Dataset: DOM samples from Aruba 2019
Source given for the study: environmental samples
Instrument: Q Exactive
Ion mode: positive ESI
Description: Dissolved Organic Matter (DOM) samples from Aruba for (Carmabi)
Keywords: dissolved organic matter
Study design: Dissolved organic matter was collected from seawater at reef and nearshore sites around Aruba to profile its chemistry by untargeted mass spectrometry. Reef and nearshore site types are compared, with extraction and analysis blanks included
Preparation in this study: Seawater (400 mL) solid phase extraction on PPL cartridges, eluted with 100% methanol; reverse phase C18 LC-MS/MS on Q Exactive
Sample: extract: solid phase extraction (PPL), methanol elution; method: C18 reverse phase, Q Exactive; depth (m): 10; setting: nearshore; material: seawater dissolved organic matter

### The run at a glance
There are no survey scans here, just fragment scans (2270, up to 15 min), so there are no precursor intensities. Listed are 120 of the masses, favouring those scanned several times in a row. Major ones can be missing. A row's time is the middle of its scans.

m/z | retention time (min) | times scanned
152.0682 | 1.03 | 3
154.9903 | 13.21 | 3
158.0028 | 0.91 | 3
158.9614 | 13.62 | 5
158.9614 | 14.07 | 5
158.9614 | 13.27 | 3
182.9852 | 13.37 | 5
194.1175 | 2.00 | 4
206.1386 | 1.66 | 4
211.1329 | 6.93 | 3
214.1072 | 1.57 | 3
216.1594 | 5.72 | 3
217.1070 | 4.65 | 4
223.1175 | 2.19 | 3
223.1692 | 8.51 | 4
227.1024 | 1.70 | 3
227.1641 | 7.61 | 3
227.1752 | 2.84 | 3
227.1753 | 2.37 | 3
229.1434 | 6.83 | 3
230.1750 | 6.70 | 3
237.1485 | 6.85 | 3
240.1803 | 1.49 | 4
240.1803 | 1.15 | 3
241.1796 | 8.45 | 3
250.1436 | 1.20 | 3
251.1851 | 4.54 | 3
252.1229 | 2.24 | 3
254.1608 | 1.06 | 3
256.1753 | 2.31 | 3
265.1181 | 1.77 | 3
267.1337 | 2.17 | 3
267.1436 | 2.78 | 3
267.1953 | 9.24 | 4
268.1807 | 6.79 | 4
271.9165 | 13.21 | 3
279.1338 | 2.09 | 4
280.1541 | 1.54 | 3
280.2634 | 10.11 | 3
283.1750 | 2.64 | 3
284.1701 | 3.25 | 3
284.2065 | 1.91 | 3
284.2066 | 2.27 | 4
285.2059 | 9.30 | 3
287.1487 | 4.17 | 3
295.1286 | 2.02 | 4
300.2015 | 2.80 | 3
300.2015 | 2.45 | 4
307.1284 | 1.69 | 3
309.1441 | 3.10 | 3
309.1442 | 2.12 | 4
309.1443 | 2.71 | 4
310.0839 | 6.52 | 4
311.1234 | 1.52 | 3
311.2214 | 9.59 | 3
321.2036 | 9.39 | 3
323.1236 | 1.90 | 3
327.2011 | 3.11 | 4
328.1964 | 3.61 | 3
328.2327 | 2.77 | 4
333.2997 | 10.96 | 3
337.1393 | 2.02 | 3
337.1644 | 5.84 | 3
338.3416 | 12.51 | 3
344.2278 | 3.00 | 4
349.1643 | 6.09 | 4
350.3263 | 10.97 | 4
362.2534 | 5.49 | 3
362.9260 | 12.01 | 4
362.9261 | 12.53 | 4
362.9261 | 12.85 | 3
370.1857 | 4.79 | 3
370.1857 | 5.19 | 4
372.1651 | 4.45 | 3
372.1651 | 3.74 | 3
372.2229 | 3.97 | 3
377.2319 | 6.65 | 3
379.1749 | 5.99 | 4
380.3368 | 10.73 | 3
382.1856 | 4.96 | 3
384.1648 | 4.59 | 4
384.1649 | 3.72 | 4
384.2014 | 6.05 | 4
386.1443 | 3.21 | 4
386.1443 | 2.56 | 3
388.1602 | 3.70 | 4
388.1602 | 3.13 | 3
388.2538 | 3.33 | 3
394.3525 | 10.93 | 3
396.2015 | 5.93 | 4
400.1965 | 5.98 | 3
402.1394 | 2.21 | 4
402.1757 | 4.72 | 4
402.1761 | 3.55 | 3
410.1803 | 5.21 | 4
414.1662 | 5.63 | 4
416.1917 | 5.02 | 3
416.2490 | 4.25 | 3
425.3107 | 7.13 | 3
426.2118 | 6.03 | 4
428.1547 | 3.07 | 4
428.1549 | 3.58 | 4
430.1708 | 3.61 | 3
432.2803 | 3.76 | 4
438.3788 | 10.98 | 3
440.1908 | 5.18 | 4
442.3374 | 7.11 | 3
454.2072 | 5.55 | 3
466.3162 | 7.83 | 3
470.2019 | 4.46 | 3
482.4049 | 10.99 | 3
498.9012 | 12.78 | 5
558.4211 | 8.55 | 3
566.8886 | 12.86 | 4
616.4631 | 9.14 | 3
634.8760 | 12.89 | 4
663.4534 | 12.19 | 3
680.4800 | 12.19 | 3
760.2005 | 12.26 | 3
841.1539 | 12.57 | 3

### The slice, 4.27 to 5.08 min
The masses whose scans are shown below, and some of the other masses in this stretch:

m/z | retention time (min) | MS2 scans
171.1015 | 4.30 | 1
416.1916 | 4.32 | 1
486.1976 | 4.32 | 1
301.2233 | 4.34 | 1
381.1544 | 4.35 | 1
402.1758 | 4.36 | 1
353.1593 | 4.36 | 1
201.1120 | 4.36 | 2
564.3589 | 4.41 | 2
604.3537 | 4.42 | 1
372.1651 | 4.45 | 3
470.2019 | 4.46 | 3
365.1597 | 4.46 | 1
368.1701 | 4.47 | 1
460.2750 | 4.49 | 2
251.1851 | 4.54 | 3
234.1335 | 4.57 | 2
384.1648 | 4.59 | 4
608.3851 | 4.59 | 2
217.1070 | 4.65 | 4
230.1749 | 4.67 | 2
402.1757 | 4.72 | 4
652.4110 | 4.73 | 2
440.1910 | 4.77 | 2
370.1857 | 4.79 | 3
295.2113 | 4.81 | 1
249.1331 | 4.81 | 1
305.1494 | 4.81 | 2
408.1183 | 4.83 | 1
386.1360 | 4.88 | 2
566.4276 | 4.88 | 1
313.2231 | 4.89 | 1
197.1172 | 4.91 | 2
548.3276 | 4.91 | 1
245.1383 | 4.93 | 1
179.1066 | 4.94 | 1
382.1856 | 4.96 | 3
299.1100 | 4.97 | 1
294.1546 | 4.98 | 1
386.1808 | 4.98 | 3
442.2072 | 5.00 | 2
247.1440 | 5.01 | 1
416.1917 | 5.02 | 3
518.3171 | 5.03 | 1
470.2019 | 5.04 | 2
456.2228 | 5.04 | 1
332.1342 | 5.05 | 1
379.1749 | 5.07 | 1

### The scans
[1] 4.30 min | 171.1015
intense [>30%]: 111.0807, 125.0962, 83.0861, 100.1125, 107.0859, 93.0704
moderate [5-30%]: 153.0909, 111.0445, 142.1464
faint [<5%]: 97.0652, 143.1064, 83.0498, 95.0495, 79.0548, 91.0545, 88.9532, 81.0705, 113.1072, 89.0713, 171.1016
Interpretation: Ion C9H15O3+, likely [M+H]+ of C9H14O3; structure open. (p = 0.91).
Peak assignments:
  171.1016 C9H15O3+ (precursor)
  153.0909 C9H13O2+ (loss of H2O)
  143.1064 C8H15O2+ (loss of CO)
  125.0962 C8H13O+ (loss of CH2O2)
  111.0807 C7H11O+ (loss of C2H4O2)
  111.0445 C6H7O2+ (loss of C3H8O)
  107.0859 C8H11+ (loss of CH2O2 + H2O)
  97.0652 C6H9O+ (loss of C3H6O2)
  93.0704 C7H9+ (loss of C2H6O3)
  83.0861 C6H11+ (loss of C3H4O3)
  83.0498 C5H7O+ (loss of C4H8O2)

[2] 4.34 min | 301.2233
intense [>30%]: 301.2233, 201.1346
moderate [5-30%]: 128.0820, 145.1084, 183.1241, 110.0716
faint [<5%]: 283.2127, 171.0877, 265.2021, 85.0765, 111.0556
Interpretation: Best ion formula, uncertain: C14H29N4O3+. (p = 0.51).
Peak assignments:
  301.2233 C14H29N4O3+ (precursor)
  283.2127 C14H27N4O2+ (loss of H2O)
  265.2021 C14H25N4O+ (loss of 2 H2O)
  201.1346 C8H17N4O2+
  183.1241 C8H15N4O+
  171.0877 C6H11N4O2+
  145.1084 C5H13N4O+
  128.0820 C5H10N3O+
  110.0716 C5H8N3+

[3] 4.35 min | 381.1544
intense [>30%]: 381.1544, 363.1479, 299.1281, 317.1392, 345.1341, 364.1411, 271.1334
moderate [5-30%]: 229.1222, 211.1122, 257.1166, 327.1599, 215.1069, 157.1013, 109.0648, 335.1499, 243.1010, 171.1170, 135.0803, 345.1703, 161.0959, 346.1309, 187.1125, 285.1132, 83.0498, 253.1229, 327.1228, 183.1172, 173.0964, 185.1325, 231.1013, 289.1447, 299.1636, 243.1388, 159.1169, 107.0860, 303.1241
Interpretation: Best ion formula, uncertain: C19H25O8+. (p = 0.84).
Peak assignments:
  381.1544 C19H25O8+ (precursor)
  345.1341 C19H21O6+ (loss of 2 H2O)
  335.1499 C18H23O6+ (loss of CH2O2)
  327.1228 C19H19O5+ (loss of 3 H2O)
  317.1392 C18H21O5+ (loss of CH2O2 + H2O)
  303.1241 C17H19O5+ (loss of C2H6O3)
  299.1281 C18H19O4+
  289.1447 C17H21O4+ (loss of C2H4O4)
  285.1132 C17H17O4+
  271.1334 C17H19O3+
  253.1229 C17H17O2+
  243.1388 C16H19O2+
  231.1013 C14H15O3+
  229.1222 C15H17O2+
  215.1069 C14H15O2+
  211.1122 C15H15O+
  187.1125 C13H15O+
  185.1325 C14H17+
  183.1172 C14H15+
  173.0964 C12H13O+
  171.1170 C13H15+
  161.0959 C11H13O+
  159.1169 C12H15+
  157.1013 C12H13+
  135.0803 C9H11O+
  109.0648 C7H9O+
  107.0860 C8H11+
  83.0498 C5H7O+

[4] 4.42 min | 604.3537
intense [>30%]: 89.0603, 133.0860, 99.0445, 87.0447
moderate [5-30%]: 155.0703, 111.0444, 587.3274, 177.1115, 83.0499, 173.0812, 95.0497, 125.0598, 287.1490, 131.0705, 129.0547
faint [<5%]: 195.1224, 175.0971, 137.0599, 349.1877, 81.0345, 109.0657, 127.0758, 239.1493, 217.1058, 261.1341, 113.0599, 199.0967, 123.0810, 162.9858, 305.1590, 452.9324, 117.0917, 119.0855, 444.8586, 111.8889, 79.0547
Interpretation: Ion C26H54NO14+, likely [M+NH4]+ of C26H50O14; structure open. (p = 0.96).
Peak assignments:
  587.3274 C26H51O14+ (loss of NH3)
  287.1490 C14H23O6+
  195.1224 C8H19O5+
  177.1115 C8H17O4+
  175.0971 C8H15O4+
  173.0812 C8H13O4+
  155.0703 C8H11O3+
  137.0599 C8H9O2+
  133.0860 C6H13O3+
  131.0705 C6H11O3+
  129.0547 C6H9O3+
  125.0598 C7H9O2+
  111.0444 C6H7O2+
  99.0445 C5H7O2+
  95.0497 C6H7O+
  89.0603 C4H9O2+
  87.0447 C4H7O2+
  83.0499 C5H7O+

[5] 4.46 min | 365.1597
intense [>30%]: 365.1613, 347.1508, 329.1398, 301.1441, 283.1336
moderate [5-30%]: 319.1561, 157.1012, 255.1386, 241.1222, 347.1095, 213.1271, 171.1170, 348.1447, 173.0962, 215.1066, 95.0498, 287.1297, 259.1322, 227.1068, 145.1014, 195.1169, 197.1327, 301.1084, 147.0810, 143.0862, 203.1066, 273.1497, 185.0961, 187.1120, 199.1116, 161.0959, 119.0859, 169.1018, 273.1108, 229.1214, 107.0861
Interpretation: Ion C19H25O7+, likely [M+H]+ of C19H24O7; structure open. (p = 0.87).
Peak assignments:
  365.1613 C19H25O7+ (precursor)
  329.1398 C19H21O5+ (loss of 2 H2O)
  301.1441 C18H21O4+ (loss of CH2O2 + H2O)
  301.1084 C17H17O5+
  283.1336 C18H19O3+
  273.1497 C17H21O3+ (loss of C2H4O4)
  255.1386 C17H19O2+
  241.1222 C16H17O2+
  227.1068 C15H15O2+
  215.1066 C14H15O2+
  213.1271 C15H17O+
  203.1066 C13H15O2+
  199.1116 C14H15O+
  197.1327 C15H17+
  195.1169 C15H15+
  187.1120 C13H15O+
  185.0961 C13H13O+
  173.0962 C12H13O+
  171.1170 C13H15+
  169.1018 C13H13+
  161.0959 C11H13O+
  157.1012 C12H13+
  147.0810 C10H11O+
  145.1014 C11H13+
  143.0862 C11H11+
  119.0859 C9H11+
  107.0861 C8H11+
  95.0498 C6H7O+

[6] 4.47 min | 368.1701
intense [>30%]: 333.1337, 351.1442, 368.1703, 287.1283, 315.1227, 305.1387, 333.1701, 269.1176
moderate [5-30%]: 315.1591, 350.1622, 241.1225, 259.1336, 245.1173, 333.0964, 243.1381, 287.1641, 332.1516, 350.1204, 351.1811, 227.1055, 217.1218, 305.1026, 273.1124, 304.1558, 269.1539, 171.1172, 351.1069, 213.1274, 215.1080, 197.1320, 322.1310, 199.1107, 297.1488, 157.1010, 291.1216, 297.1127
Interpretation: Ion formula C18H26NO7+; adduct and structure open. (p = 1.00).
Peak assignments:
  368.1703 C18H26NO7+ (precursor)
  351.1442 C18H23O7+ (loss of NH3)
  333.1337 C18H21O6+ (loss of H2O + NH3)
  315.1227 C18H19O5+ (loss of 2 H2O + NH3)
  305.1387 C17H21O5+ (loss of CH5NO2)
  305.1026 C16H17O6+
  304.1558 C17H22NO4+ (loss of CH2O2 + H2O)
  297.1127 C18H17O4+
  287.1283 C17H19O4+
  273.1124 C16H17O4+
  269.1176 C17H17O3+
  259.1336 C16H19O3+
  245.1173 C15H17O3+
  243.1381 C16H19O2+
  241.1225 C16H17O2+
  217.1218 C14H17O2+
  215.1080 C14H15O2+
  213.1274 C15H17O+
  197.1320 C15H17+
  171.1172 C13H15+
  157.1010 C12H13+

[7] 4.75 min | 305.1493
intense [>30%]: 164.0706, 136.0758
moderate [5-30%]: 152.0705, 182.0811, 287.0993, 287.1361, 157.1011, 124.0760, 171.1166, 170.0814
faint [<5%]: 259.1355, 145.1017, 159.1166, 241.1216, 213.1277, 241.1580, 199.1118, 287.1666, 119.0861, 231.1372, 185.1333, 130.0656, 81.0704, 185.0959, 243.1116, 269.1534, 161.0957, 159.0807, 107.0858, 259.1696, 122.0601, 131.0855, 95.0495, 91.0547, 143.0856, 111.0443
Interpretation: Ion formula C16H21N2O4+; adduct and structure open. (p = 1.00). Class: Pyridines and derivatives.
Peak assignments:
  213.1277 C15H17O+ (loss of CH4N2O3)
  182.0811 C9H12NO3+
  171.1166 C13H15+
  170.0814 C8H12NO3+
  164.0706 C9H10NO2+
  159.1166 C12H15+
  157.1011 C12H13+
  152.0705 C8H10NO2+
  145.1017 C11H13+
  136.0758 C8H10NO+
  124.0760 C7H10NO+

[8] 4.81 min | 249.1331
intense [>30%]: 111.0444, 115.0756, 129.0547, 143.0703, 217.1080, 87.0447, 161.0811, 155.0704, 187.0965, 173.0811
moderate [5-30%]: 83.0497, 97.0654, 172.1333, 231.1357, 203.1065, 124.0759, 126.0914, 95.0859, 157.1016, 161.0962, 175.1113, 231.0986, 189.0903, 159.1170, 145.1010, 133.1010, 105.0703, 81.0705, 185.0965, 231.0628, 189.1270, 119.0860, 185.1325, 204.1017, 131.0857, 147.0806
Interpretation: Ion C11H21O6+, likely [M+H]+ of C11H20O6; structure open. (p = 0.99).
Peak assignments:
  217.1080 C10H17O5+ (loss of CH4O)
  187.0965 C9H15O4+ (loss of C2H6O2)
  173.0811 C8H13O4+ (loss of C3H8O2)
  161.0811 C7H13O4+ (loss of C4H8O2)
  155.0704 C8H11O3+
  147.0806 C10H11O+
  143.0703 C7H11O3+
  133.1010 C10H13+
  131.0857 C10H11+
  129.0547 C6H9O3+
  119.0860 C9H11+
  115.0756 C6H11O2+
  111.0444 C6H7O2+
  105.0703 C8H9+
  97.0654 C6H9O+
  95.0859 C7H11+
  87.0447 C4H7O2+
  83.0497 C5H7O+
  81.0705 C6H9+

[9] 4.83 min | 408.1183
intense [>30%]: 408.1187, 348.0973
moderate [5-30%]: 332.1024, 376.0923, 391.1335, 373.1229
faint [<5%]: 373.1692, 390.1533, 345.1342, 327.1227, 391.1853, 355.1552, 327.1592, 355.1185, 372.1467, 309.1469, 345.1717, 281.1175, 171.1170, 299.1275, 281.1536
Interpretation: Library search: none. No formula scored well. Mass differences fit CH4O to 376.0923, C2H4O2 to 348.0973.

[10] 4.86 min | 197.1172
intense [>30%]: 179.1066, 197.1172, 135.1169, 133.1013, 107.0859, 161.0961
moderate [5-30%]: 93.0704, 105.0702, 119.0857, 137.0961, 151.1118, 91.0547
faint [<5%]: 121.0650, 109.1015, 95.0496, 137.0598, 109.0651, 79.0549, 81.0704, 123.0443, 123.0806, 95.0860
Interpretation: [M+H]+, C11H16O3, CC1(C)CC(O)CC2(C)OC(=O)C=C12, Loliolide [level 2]. Belongs to Organoheterocyclic compounds > Benzofurans.
Peak assignments:
  197.1172 C11H17O3+ (precursor)
  179.1066 C11H15O2+ (loss of H2O)
  161.0961 C11H13O+ (loss of 2 H2O)
  151.1118 C10H15O+ (loss of CH2O2)
  137.0961 C9H13O+ (loss of C2H4O2)
  137.0598 C8H9O2+ (loss of C3H8O)
  135.1169 C10H15+ (loss of CH2O3)
  133.1013 C10H13+ (loss of CH2O2 + H2O)
  123.0806 C8H11O+ (loss of C3H6O2)
  123.0443 C7H7O2+ (loss of C4H10O)
  121.0650 C8H9O+ (loss of C3H8O2)
  119.0857 C9H11+ (loss of C2H6O3)
  109.1015 C8H13+ (loss of C3H4O3)
  109.0651 C7H9O+ (loss of C4H8O2)
  107.0859 C8H11+ (loss of C3H6O3)
  105.0702 C8H9+ (loss of C3H8O3)
  95.0860 C7H11+
  95.0496 C6H7O+
  93.0704 C7H9+
  91.0547 C7H7+
  81.0704 C6H9+
  79.0549 C6H7+

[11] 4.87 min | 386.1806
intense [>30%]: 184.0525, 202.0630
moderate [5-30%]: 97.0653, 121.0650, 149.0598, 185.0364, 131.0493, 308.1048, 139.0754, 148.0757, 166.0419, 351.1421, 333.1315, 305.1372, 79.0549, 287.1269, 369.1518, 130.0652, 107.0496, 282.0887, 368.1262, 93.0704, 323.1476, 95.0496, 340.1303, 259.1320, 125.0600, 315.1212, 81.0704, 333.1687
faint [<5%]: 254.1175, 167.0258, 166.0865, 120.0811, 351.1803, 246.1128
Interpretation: Ion formula C18H28NO8+; adduct and structure open. A better scan would help confirm this. (p = 0.90).
Peak assignments:
  254.1175 C16H16NO2+
  202.0630 C12H10O3+•
  184.0525 C12H8O2+•
  166.0865 C9H12NO2+
  149.0598 C9H9O2+
  139.0754 C8H11O2+
  131.0493 C9H7O+
  125.0600 C7H9O2+
  121.0650 C8H9O+
  107.0496 C7H7O+
  97.0653 C6H9O+
  95.0496 C6H7O+
  93.0704 C7H9+
  81.0704 C6H9+
  79.0549 C6H7+

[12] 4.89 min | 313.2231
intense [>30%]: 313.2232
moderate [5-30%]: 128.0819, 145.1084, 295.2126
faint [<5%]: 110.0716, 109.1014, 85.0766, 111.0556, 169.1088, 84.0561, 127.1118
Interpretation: Best ion formula, uncertain: C15H29N4O3+. (p = 0.78).
Peak assignments:
  313.2232 C15H29N4O3+ (precursor)
  295.2126 C15H27N4O2+ (loss of H2O)
  169.1088 C7H13N4O+
  145.1084 C5H13N4O+
  128.0819 C5H10N3O+
  127.1118 C8H15O+
  111.0556 C5H7N2O+
  110.0716 C5H8N3+
  109.1014 C8H13+
  85.0766 C4H9N2+
  84.0561 C3H6N3+

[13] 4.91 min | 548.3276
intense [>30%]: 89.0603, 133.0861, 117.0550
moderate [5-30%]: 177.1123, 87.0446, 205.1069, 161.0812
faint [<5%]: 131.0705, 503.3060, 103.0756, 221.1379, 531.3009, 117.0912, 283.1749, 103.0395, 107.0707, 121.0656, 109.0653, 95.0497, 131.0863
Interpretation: Ion C23H50NO13+, likely [M+NH4]+ of C23H46O13; structure open. (p = 0.97). Class: Carboxylic acids and derivatives.
Peak assignments:
  503.3060 C22H47O12+ (loss of CH3NO)
  205.1069 C9H17O5+
  177.1123 C8H17O4+
  161.0812 C7H13O4+
  133.0861 C6H13O3+
  131.0705 C6H11O3+
  117.0550 C5H9O3+
  89.0603 C4H9O2+
  87.0446 C4H7O2+
Possible structures for C23H46O13 [M+NH4]+ (probability):
  O=C(O)CCOCCOCCOCCOCCOCCOCCOCCOCCOCCOCCO, p=0.20
  COC(=O)COCCOCCOCCOCCOCCOCCOCCOCCOCCOCCO, p=0.12
  O=COCCOCCOCCOCCOCCOCCOCCOCCOCCOCCOCCO (in silico), p=0.11
  not listed, p=0.57

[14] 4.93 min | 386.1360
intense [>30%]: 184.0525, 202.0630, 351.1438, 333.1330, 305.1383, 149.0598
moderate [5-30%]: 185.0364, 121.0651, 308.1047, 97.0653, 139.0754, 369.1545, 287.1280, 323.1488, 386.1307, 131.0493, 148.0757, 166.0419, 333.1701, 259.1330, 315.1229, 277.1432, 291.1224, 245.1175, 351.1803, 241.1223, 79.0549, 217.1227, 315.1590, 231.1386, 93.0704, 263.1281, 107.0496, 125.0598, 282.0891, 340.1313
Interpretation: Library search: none. Candidate ion formulas, none certain: C16H21FN3O7+ 0.71. If right, neutral C16H20FN3O7, [M+H]+. If C16H21FN3O7+: peaks explained: 340.1313 C15H19FN3O5+, 308.1047 C14H15FN3O4+, 282.0891 C12H13FN3O4+, 263.1281 C15H19O4+, 245.1175 C15H17O3+, 217.1227 C14H17O2+, 202.0630 C7H9FN3O3+, 185.0364 C7H6FN2O3+, 184.0525 C7H7FN3O2+, 166.0419 C7H5FN3O+, 149.0598 C9H9O2+, 148.0757 C9H10NO+, 139.0754 C8H11O2+, 131.0493 C9H7O+, 125.0598 C7H9O2+, 121.0651 C8H9O+, 97.0653 C6H9O+.

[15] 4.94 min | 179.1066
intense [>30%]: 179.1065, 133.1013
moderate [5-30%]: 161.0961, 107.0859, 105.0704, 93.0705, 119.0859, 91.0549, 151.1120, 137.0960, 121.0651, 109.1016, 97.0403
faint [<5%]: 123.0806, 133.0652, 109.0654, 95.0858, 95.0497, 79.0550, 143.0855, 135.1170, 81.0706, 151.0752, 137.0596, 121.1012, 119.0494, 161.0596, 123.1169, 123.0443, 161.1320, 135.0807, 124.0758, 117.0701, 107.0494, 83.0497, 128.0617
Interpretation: Appears at about the same time as scan 10, and the two masses fit one molecule, C11H16O3, as [M+H]+ there and [M+H-H2O]+ here. That would make the ion C11H15O2+.
Peak assignments:
  179.1065 C11H15O2+ (precursor)
  161.0961 C11H13O+ (loss of H2O)
  151.1120 C10H15O+ (loss of CO)
  151.0752 C9H11O2+ (loss of C2H4)
  143.0855 C11H11+ (loss of 2 H2O)
  137.0960 C9H13O+ (loss of C2H2O)
  137.0596 C8H9O2+ (loss of C3H6)
  135.1170 C10H15+ (loss of CO2)
  133.1013 C10H13+ (loss of CH2O2)
  133.0652 C9H9O+ (loss of C2H6O)
  123.1169 C9H15+ (loss of C2O2)
  123.0806 C8H11O+ (loss of C3H4O)
  121.1012 C9H13+ (loss of C2H2O2)
  121.0651 C8H9O+ (loss of C3H6O)
  119.0859 C9H11+ (loss of C2H4O2)
  119.0494 C8H7O+ (loss of C3H8O)
  109.1016 C8H13+ (loss of C3H2O2)
  109.0654 C7H9O+ (loss of C4H6O)
  107.0859 C8H11+ (loss of C3H4O2)
  105.0704 C8H9+ (loss of C3H6O2)
  95.0858 C7H11+ (loss of C4H4O2)
  95.0497 C6H7O+ (loss of C5H8O)
  93.0705 C7H9+ (loss of C4H6O2)
  91.0549 C7H7+ (loss of C4H8O2)
  81.0706 C6H9+ (loss of C5H6O2)
  79.0550 C6H7+

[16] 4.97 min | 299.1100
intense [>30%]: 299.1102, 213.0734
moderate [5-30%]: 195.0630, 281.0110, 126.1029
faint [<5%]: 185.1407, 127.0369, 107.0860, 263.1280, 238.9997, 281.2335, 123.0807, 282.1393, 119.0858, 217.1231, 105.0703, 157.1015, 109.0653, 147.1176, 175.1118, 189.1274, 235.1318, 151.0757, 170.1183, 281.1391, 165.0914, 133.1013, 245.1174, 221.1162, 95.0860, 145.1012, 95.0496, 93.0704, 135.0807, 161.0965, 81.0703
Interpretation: Ion C12H20NaO7+, likely [M+Na]+ of C12H20O7; structure open. (p = 0.95).
Peak assignments:
  299.1102 C12H20NaO7+ (precursor)
  213.0734 C8H14NaO5+ (loss of C4H6O2)
  195.0630 C8H12NaO4+
  165.0914 C10H13O2+
  157.1015 C12H13+
  151.0757 C9H11O2+
  147.1176 C11H15+
  145.1012 C11H13+
  133.1013 C10H13+
  127.0369 C4H8NaO3+
  123.0807 C8H11O+
  119.0858 C9H11+
  109.0653 C7H9O+
  107.0860 C8H11+
  105.0703 C8H9+
  95.0860 C7H11+
  95.0496 C6H7O+
  93.0704 C7H9+
Possible structures for C12H20O7 [M+Na]+ (probability):
  3R-[3R-(3R-Hydroxybutyryloxy)-butyryloxy)buteric acid, CC(O)CC(=O)OC(C)CC(=O)OC(C)CC(=O)O, p=0.49
  not listed, p=0.51

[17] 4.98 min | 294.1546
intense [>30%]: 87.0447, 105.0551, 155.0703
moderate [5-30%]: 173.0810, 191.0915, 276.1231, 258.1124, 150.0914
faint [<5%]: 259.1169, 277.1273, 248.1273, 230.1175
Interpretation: Elutes with scan 16, and the two masses fit one molecule, C12H20O7, as [M+Na]+ there and [M+NH4]+ here. [M+NH4]+ of C12H20O7; best candidate, uncertain: 3R-[3R-(3R-Hydroxybutyryloxy)-butyryloxy)buteric acid, CC(O)CC(=O)OC(C)CC(=O)OC(C)CC(=O)O. (p = 0.70). Class: Carboxylic acids and derivatives.
Peak assignments:
  191.0915 C8H15O5+
  173.0810 C8H13O4+
  155.0703 C8H11O3+
  150.0914 C9H12NO+
  105.0551 C4H9O3+
  87.0447 C4H7O2+
Possible structures for C12H20O7 [M+NH4]+ (probability):
  3R-[3R-(3R-Hydroxybutyryloxy)-butyryloxy)buteric acid, CC(O)CC(=O)OC(C)CC(=O)OC(C)CC(=O)O, p=0.70
  not listed, p=0.30

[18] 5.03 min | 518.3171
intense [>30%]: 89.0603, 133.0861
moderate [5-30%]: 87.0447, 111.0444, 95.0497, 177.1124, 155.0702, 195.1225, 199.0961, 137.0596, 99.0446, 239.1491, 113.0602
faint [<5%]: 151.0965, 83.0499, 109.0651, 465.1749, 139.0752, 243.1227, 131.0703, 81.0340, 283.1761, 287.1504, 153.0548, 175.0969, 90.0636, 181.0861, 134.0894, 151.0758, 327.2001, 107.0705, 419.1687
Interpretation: Best ion formula, uncertain: C22H48NO12+. This spectrum alone may not be enough to confirm it. (p = 0.79).
Peak assignments:
  239.1491 C10H23O6+
  199.0961 C10H15O4+
  195.1225 C8H19O5+
  177.1124 C8H17O4+
  155.0702 C8H11O3+
  151.0965 C6H15O4+
  137.0596 C8H9O2+
  133.0861 C6H13O3+
  113.0602 C6H9O2+
  111.0444 C6H7O2+
  109.0651 C7H9O+
  99.0446 C5H7O2+
  95.0497 C6H7O+
  89.0603 C4H9O2+
  87.0447 C4H7O2+
  83.0499 C5H7O+
Possible structures for C22H44O12 [M+NH4]+ (probability):
  COC(=O)CCOCCOCCOCCOCCOCCOCCOCCOCCOCCO, p=0.18
  COCCOCCOCCOCCOCCOCCOCCOCCOCCOCC(=O)OC, p=0.05
  CCOC(=O)COCCOCCOCCOCCOCCOCCOCCOCCOCCO (in silico), p=0.03
  not listed, p=0.74

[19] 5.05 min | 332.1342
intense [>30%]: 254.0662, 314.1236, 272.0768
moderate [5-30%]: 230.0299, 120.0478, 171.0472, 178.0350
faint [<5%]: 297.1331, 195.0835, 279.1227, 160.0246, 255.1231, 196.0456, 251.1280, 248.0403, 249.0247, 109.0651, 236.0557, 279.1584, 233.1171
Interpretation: Formula C14H21NO8 ([M+H]+), rings plus double bonds: 5. No structure assigned.
Peak assignments:
  314.1236 C14H20NO7+ (loss of H2O)
  272.0768 C11H14NO7+ (loss of C3H8O)
  254.0662 C11H12NO6+
  230.0299 C8H8NO7+
  178.0350 C5H8NO6+

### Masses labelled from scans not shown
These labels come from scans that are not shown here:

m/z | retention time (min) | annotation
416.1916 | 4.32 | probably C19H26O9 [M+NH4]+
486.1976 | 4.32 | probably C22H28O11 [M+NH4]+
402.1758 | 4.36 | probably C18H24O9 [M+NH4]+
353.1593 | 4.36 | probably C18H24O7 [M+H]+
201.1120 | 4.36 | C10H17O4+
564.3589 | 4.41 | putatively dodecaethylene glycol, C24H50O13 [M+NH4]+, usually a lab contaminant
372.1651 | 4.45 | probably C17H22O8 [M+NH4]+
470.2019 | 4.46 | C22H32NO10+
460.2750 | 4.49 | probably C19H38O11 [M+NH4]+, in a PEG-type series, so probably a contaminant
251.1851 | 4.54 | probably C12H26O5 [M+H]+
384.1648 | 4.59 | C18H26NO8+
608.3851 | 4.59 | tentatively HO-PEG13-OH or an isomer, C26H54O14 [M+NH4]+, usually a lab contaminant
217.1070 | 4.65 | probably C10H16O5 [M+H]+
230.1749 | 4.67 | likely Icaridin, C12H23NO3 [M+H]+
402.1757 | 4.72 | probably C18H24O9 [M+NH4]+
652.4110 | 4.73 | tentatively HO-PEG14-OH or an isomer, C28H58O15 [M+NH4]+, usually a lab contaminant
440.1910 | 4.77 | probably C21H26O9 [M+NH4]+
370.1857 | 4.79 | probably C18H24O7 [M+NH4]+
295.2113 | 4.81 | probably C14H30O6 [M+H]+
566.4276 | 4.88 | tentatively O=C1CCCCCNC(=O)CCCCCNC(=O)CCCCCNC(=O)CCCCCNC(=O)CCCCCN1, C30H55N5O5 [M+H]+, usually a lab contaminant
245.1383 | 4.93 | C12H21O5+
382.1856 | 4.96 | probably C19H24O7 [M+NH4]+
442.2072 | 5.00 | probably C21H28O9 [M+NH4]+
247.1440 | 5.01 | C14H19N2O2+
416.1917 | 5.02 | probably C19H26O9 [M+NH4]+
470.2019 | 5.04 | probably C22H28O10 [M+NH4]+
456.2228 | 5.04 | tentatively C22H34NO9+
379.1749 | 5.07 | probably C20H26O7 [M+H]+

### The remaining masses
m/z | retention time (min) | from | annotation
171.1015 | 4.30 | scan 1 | probably C9H14O3 [M+H]+
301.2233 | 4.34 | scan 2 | tentatively C14H29N4O3+
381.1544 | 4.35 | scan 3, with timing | probably [M+H-H2O]+ of the molecule that gives 416.1916 (C19H26O9)
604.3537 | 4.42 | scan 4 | probably C26H50O14 [M+NH4]+
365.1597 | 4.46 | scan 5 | probably C19H24O7 [M+H]+
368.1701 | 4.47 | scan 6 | C18H26NO7+
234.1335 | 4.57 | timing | probably [M+NH4]+ of the molecule that gives 217.1070 (C10H16O5)
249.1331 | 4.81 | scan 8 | probably C11H20O6 [M+H]+
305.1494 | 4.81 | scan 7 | C16H21N2O4+
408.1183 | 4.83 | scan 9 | not assigned
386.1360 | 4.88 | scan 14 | not assigned
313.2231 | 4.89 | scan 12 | tentatively C15H29N4O3+
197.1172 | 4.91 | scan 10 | putatively Loliolide, C11H16O3 [M+H]+
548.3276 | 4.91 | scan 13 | probably C23H46O13 [M+NH4]+, in a PEG-type series, so probably a contaminant
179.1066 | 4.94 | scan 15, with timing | probably [M+H-H2O]+ of the molecule that gives 197.1172 (putatively Loliolide)
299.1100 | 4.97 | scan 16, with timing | probably [M+Na]+ of the molecule that gives 294.1546 (C12H20O7)
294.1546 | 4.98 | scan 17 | tentatively 3R-[3R-(3R-Hydroxybutyryloxy)-butyryloxy)buteric acid, C12H20O7 [M+NH4]+
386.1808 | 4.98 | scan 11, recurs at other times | probably C18H28NO8+ (perhaps background, or a peak's tail)
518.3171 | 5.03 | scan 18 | tentatively C22H48NO12+
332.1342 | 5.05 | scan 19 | probably C14H21NO8 [M+H]+

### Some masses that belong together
- At 4.32 min, 2 masses probably come from one molecule, C19H26O9: 416.1916 [M+NH4]+ and 381.1544 [M+H-H2O]+.
- At 4.65 min, 2 masses probably come from one molecule, C10H16O5: 217.1070 [M+H]+ and 234.1335 [M+NH4]+.
- At 4.91 min, 2 masses probably come from one molecule, putatively Loliolide (C11H16O3): 197.1172 [M+H]+ and 179.1066 [M+H-H2O]+.
- At 4.98 min, 2 masses probably come from one molecule, tentatively 3R-[3R-(3R-Hydroxybutyryloxy)-butyryloxy)buteric acid (C12H20O7): 294.1546 [M+NH4]+ and 299.1100 [M+Na]+.